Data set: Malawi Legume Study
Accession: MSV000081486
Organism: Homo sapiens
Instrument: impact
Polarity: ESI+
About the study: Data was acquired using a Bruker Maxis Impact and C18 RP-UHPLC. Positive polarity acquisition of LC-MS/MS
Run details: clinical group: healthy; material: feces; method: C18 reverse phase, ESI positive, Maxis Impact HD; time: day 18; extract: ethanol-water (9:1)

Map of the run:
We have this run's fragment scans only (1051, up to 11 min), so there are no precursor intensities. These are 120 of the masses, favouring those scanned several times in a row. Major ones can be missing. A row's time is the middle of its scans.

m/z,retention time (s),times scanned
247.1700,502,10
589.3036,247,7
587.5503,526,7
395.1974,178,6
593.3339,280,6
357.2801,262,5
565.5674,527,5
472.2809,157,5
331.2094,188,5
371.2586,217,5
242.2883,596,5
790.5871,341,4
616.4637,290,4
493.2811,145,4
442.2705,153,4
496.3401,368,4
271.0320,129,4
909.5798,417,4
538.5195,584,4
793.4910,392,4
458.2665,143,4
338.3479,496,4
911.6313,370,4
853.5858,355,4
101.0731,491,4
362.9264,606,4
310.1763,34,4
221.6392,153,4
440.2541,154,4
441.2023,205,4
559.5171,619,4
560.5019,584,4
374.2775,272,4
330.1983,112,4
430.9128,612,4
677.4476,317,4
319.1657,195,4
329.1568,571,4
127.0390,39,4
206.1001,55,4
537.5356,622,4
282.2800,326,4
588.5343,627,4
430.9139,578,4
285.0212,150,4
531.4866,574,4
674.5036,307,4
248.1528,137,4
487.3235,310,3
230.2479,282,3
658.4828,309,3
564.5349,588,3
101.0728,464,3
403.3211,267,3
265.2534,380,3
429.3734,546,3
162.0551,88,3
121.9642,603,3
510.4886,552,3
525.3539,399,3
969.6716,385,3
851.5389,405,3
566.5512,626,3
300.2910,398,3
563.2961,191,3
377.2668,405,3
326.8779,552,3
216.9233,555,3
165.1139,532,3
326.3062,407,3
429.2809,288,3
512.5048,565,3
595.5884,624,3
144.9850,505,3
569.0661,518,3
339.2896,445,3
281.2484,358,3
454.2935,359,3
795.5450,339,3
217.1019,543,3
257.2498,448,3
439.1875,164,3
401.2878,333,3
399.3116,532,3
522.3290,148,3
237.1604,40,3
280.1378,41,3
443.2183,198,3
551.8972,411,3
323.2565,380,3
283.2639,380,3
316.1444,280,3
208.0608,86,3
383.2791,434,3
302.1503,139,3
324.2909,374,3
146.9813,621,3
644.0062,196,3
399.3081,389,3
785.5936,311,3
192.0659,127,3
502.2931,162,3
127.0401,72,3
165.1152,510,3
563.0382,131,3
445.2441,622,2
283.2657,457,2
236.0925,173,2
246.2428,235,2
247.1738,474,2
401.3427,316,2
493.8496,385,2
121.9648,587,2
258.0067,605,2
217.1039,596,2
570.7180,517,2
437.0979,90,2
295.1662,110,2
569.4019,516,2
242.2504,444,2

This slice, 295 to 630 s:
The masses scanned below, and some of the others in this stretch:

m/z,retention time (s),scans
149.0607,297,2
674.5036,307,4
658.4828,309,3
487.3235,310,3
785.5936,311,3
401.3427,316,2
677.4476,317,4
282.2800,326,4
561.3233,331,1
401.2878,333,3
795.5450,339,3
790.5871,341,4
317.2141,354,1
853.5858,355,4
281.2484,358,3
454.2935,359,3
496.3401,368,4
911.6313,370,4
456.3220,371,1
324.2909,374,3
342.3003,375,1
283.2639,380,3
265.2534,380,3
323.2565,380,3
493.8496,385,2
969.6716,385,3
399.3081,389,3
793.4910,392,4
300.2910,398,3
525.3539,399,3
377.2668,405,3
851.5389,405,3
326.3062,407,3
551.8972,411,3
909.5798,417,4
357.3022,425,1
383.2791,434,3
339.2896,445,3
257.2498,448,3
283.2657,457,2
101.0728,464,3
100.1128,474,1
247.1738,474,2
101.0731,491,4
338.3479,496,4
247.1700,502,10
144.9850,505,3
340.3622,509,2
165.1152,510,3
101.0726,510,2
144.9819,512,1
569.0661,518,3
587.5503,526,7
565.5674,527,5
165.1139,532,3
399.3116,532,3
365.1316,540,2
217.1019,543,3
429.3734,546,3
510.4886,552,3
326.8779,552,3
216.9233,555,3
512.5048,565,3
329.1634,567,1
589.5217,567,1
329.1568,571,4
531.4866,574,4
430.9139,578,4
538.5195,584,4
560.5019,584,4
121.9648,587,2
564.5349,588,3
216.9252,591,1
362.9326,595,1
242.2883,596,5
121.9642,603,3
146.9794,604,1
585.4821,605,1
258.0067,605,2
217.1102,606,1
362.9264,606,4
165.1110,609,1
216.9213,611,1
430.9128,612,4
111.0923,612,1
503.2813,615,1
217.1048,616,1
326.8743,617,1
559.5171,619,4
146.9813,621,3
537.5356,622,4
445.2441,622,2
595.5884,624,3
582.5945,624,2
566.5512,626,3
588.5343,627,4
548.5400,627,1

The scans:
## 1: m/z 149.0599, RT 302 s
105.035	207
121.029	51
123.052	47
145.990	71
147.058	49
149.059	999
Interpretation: C9H9O2+; most likely C9H8O2 as [M+H]+. No structure assigned.
Annotated peaks:
149.059 precursor
121.029 C7H5O2+ (C2H4 lost)
105.035 C7H5O+ (C2H4O lost)

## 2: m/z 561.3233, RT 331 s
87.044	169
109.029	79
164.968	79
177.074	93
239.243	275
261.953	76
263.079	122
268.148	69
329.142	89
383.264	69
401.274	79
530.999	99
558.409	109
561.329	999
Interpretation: By mass alone: 87.044 C4H7O2+.

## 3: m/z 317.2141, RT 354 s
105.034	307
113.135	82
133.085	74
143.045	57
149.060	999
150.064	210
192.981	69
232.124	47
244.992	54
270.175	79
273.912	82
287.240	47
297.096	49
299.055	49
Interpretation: Tentative composition C20H29O3+. A better scan would help confirm this.
Annotated peaks:
149.060 C9H9O2+ (C11H20O lost)
105.034 C7H5O+
Structure candidates for C20H28O3 [M+H]+, most likely first:
COC(=O)C1=C(CCC=C(C)CCC=C(C)C)OC2C=CCC12 0.06
CC(C)c1cc(C=O)c(C2(C)CCCC(C)(C)C2C=O)cc1O 0.06
not listed 0.88

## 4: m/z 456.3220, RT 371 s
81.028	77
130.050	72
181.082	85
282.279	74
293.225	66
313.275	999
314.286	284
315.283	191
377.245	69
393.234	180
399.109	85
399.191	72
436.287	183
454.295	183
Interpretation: Tentative composition C27H42N3O3+.
Annotated peaks:
377.245 C26H33O2+
314.286 C22H36N+ (C5H6N2O3 lost)
313.275 C19H37O3+ (C8H5N3 lost)
282.279 C18H36NO+ (C9H6N2O2 lost)
130.050 C5H8NO3+

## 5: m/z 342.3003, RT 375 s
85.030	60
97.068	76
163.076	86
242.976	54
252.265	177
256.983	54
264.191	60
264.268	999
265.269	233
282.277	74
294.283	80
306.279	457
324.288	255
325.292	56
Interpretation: A weak lead: Cer 20:1;O2, C20H39NO3, [M+H]+. A better scan would help confirm this.
Annotated peaks:
324.288 C20H38NO2+ (H2O lost)
306.279 C20H36NO+ (2 H2O lost)
282.277 C18H36NO+ (C2H4O2 lost)
264.268 C18H34N+ (C2H6O3 lost)

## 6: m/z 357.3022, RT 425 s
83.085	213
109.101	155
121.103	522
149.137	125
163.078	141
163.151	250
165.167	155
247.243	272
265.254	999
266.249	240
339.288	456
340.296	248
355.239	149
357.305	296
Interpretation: Composition C21H41O4+; not identified further.
Annotated peaks:
339.288 C21H39O3+ (H2O lost)
265.254 C18H33O+ (C3H8O3 lost)
247.243 C18H31+
109.101 C8H13+
83.085 C6H11+

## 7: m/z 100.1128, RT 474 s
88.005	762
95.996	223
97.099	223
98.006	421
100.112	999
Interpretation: Composition C6H14N+; not identified further. A better scan would help confirm this. Some main peaks are unassigned, so the spectrum may be mixed.

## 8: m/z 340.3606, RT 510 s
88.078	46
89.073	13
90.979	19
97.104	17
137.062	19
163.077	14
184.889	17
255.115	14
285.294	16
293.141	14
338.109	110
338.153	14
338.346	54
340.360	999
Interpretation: Tentative composition C22H46NO+. A better scan would help confirm this.

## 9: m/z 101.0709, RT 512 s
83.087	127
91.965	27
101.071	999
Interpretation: Tentative composition C4H9N2O+.

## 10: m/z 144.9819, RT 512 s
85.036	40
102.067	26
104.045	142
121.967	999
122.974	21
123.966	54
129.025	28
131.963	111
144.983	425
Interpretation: Tentative composition C5H2N2NaS+. A better scan would help confirm this. Some main peaks are unassigned, so the spectrum may be mixed.

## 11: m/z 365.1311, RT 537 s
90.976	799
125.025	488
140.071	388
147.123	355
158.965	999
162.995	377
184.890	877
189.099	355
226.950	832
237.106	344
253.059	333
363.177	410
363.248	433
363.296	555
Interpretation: Neutral losses: C6H8O6 to 189.099. By mass alone: 147.123 C5H15N4O+, 140.071 C7H10NO2+.

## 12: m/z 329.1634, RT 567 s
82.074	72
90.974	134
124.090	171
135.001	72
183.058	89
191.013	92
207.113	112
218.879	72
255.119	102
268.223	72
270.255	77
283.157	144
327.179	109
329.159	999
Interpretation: Neutral losses: CH2O2 to 283.157.

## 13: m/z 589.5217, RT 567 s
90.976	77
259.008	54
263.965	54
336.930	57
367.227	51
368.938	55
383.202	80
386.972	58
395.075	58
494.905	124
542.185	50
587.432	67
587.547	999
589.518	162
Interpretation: Tentative composition C36H70NaO4+. Another ion of the same compound would help confirm this. Some main peaks are unassigned, so the spectrum may be mixed.

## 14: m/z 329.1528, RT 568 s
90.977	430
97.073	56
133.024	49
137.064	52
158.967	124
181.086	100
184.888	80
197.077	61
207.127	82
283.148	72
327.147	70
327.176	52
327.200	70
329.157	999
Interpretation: Neutral losses: CH2O2 to 283.148.

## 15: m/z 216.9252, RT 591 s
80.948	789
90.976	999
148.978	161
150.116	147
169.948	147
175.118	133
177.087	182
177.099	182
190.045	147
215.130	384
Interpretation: Likely salt cluster ion: C2O2ClF3Na3+.

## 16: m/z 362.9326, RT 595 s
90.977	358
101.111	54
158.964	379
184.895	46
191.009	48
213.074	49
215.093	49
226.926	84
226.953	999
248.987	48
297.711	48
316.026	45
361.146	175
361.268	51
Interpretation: Likely inorganic or metal-containing ion. A better scan would help confirm this.

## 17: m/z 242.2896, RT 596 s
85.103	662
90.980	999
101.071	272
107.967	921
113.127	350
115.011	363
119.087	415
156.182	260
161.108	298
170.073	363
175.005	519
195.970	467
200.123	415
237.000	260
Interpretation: Unassigned.

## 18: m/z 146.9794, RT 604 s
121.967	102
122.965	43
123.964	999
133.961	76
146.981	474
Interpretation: Likely inorganic or metal-containing ion.

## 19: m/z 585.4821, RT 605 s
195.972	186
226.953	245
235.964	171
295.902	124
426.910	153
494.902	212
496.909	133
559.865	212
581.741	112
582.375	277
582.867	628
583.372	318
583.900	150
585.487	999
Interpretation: Tentative composition C36H66NaO4+. A better scan would help confirm this. Some main peaks are unassigned, so the spectrum may be mixed.

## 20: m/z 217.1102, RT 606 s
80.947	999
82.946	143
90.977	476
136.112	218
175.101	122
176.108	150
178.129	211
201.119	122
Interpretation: Likely inorganic or metal-containing ion.

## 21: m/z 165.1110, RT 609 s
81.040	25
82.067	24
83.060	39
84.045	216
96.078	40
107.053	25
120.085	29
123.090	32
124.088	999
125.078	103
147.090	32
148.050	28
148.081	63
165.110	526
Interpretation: Tentative composition C6H14N4Na+. Another ion of the same compound would help confirm this.
Annotated peaks:
165.110 precursor
124.088 C6H10N3+
96.078 C4H11NNa+ (C2H3N3 lost)

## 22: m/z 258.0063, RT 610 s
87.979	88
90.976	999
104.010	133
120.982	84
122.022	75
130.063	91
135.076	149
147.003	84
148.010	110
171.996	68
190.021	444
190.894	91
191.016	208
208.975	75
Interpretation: Likely inorganic or metal-containing ion. A better scan would help confirm this.

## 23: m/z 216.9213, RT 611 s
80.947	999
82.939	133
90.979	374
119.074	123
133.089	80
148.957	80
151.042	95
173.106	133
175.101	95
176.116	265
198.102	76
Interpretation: Likely salt cluster ion: C2H2O4ClNa4+. A better scan would help confirm this.

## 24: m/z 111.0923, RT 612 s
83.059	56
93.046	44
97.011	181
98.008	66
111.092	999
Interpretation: Tentative composition C6H11N2+. A better scan would help confirm this.

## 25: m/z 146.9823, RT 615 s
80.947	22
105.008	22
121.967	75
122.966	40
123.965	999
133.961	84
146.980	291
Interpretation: Likely inorganic or metal-containing ion.

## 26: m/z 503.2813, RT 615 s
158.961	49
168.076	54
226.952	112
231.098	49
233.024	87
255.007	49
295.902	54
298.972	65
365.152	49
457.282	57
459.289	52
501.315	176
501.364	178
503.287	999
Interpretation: Neutral losses: CO2 to 459.289.

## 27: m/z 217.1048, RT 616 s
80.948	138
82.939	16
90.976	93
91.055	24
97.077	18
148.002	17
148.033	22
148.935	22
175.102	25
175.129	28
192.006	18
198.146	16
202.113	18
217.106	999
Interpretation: Likely inorganic or metal-containing ion. A better scan would help confirm this.

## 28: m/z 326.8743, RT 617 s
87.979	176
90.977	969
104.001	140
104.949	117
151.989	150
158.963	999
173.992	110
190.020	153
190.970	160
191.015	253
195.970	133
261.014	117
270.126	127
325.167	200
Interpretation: Likely salt cluster ion: C2H4O4Cl2F3Na3K+. A better scan would help confirm this.

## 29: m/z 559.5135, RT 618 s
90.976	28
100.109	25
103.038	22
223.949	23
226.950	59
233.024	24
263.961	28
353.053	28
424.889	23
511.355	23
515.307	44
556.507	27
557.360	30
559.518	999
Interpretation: Tentative composition C34H68N2NaO2+. Another ion of the same compound would help confirm this.

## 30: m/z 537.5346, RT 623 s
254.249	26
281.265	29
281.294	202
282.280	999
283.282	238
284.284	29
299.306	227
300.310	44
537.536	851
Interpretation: Tentatively N-[2-(hexadecanoylamino)ethyl]hexadecanamide, CCCCCCCCCCCCCCCC(=O)NCCNC(=O)CCCCCCCCCCCCCCC or a related isomer (C34H68N2O2, [M+H]+).
Annotated peaks:
537.536 precursor
299.306 C18H39N2O+
282.280 C18H36NO+
281.294 C18H37N2+

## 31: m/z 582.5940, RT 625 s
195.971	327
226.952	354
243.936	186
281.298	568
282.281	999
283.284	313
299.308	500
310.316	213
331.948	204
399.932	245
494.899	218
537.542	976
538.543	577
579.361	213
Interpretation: Tentative composition C36H76N3O2+. A better scan would help confirm this.

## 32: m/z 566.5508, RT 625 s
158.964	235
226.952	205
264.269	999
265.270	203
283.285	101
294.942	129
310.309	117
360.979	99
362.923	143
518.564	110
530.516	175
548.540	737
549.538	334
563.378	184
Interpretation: Probably Cer 36:1;O2, C36H71NO3, as [M+H]+.
Annotated peaks:
548.540 C36H70NO2+ (H2O lost)
310.309 C20H40NO+
264.269 C18H34N+

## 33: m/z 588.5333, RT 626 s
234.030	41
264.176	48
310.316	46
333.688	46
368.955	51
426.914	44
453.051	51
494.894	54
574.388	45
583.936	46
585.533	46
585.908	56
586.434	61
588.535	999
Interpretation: Elutes with scan 32, and together they fit one molecule, C36H71NO3, as [M+H]+ there and [M+Na]+ here. Going by this scan only: Tentative composition C38H70NO3+. A better scan would help confirm this.

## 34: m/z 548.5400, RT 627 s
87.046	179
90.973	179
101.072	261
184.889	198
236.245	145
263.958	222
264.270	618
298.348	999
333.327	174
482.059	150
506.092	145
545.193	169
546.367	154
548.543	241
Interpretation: Tentative composition C36H70NO2+. Some main peaks are unassigned, so the spectrum may be mixed.

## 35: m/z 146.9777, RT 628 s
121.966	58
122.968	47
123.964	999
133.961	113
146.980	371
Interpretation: Likely inorganic or metal-containing ion.

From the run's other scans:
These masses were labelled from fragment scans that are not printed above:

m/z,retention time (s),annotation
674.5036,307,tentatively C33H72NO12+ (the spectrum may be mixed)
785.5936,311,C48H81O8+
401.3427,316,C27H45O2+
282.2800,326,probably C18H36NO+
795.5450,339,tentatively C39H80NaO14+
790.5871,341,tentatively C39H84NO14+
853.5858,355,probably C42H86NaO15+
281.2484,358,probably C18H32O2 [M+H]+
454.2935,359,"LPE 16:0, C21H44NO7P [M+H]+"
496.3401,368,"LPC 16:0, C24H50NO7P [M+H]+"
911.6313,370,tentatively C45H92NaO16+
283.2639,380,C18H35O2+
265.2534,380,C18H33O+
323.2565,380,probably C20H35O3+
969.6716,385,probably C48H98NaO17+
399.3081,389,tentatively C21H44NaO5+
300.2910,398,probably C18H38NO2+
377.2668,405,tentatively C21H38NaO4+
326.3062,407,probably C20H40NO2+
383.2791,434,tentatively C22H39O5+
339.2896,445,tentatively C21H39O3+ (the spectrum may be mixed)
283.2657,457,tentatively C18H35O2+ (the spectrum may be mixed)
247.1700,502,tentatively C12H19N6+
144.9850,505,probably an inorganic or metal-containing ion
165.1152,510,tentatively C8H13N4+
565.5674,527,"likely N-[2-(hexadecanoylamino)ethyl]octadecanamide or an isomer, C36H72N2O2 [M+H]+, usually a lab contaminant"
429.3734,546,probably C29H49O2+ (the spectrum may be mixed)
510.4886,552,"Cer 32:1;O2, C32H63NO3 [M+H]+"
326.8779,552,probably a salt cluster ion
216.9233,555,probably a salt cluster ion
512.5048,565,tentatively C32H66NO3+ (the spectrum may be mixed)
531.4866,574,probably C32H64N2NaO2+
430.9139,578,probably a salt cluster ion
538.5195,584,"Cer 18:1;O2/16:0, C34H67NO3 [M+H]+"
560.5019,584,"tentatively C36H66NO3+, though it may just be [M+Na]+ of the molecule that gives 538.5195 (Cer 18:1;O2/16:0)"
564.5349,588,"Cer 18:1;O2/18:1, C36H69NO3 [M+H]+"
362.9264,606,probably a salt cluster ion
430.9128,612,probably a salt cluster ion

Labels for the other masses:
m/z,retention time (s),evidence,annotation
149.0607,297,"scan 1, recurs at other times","probably C9H8O2 [M+H]+ (perhaps background, or a peak's tail)"
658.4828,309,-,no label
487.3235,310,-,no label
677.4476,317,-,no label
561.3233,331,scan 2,no label
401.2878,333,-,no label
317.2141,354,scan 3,tentatively C20H29O3+
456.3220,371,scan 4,tentatively C27H42N3O3+
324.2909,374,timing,probably [M+H-H2O]+ of the molecule that gives 342.3003 (tentatively Cer 20:1;O2)
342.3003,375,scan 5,"tentatively Cer 20:1;O2, C20H39NO3 [M+H]+"
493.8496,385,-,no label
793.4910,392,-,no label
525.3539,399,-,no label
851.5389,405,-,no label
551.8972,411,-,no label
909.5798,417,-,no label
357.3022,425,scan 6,C21H41O4+
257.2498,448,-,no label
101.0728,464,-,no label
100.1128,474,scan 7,probably C6H14N+ (the spectrum may be mixed)
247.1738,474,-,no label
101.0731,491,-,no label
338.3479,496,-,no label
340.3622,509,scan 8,tentatively C22H46NO+
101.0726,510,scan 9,tentatively C4H9N2O+
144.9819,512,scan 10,tentatively C5H2N2NaS+ (the spectrum may be mixed)
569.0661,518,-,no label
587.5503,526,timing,"probably [M+Na]+ of the molecule that gives 565.5674 (likely N-[2-(hexadecanoylamino)ethyl]octadecanamide or an isomer), usually a lab contaminant"
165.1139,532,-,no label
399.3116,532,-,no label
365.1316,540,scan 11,no label
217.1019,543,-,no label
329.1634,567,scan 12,no label
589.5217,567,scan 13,tentatively C36H70NaO4+ (the spectrum may be mixed)
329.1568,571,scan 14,no label
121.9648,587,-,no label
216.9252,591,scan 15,probably a salt cluster ion
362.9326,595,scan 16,probably an inorganic or metal-containing ion
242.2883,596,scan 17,no label
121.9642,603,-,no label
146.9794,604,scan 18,probably an inorganic or metal-containing ion
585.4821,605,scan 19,tentatively C36H66NaO4+ (the spectrum may be mixed)
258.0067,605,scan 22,probably an inorganic or metal-containing ion
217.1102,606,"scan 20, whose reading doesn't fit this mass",no label
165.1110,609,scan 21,tentatively C6H14N4Na+
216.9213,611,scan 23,probably a salt cluster ion
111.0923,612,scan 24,tentatively C6H11N2+
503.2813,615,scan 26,no label
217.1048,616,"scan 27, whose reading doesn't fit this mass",no label
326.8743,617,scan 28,probably a salt cluster ion
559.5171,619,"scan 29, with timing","probably [M+Na]+ of the molecule that gives 537.5356 (tentatively N-[2-(hexadecanoylamino)ethyl]hexadecanamide or an isomer), usually a lab contaminant"
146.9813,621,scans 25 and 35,probably an inorganic or metal-containing ion
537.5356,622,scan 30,"tentatively N-[2-(hexadecanoylamino)ethyl]hexadecanamide or an isomer, C34H68N2O2 [M+H]+, usually a lab contaminant"
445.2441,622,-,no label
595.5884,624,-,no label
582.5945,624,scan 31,tentatively C36H76N3O2+
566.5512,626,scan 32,"likely Cer 36:1;O2, C36H71NO3 [M+H]+"
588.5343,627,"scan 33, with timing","tentatively C38H70NO3+, though it may just be [M+Na]+ of the molecule that gives 566.5512 (likely Cer 36:1;O2)"
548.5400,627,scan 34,tentatively C36H70NO2+ (the spectrum may be mixed)

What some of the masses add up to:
- At 375 s, 2 masses probably come from one molecule, tentatively Cer 20:1;O2 (C20H39NO3): 342.3003 [M+H]+ and 324.2909 [M+H-H2O]+.
- At 527 s, 2 masses probably come from one molecule, likely N-[2-(hexadecanoylamino)ethyl]octadecanamide or an isomer (C36H72N2O2), usually a lab contaminant: 565.5674 [M+H]+ and 587.5503 [M+Na]+.
- At 622 s, 2 masses probably come from one molecule, tentatively N-[2-(hexadecanoylamino)ethyl]hexadecanamide or an isomer (C34H68N2O2), usually a lab contaminant: 537.5356 [M+H]+ and 559.5171 [M+Na]+.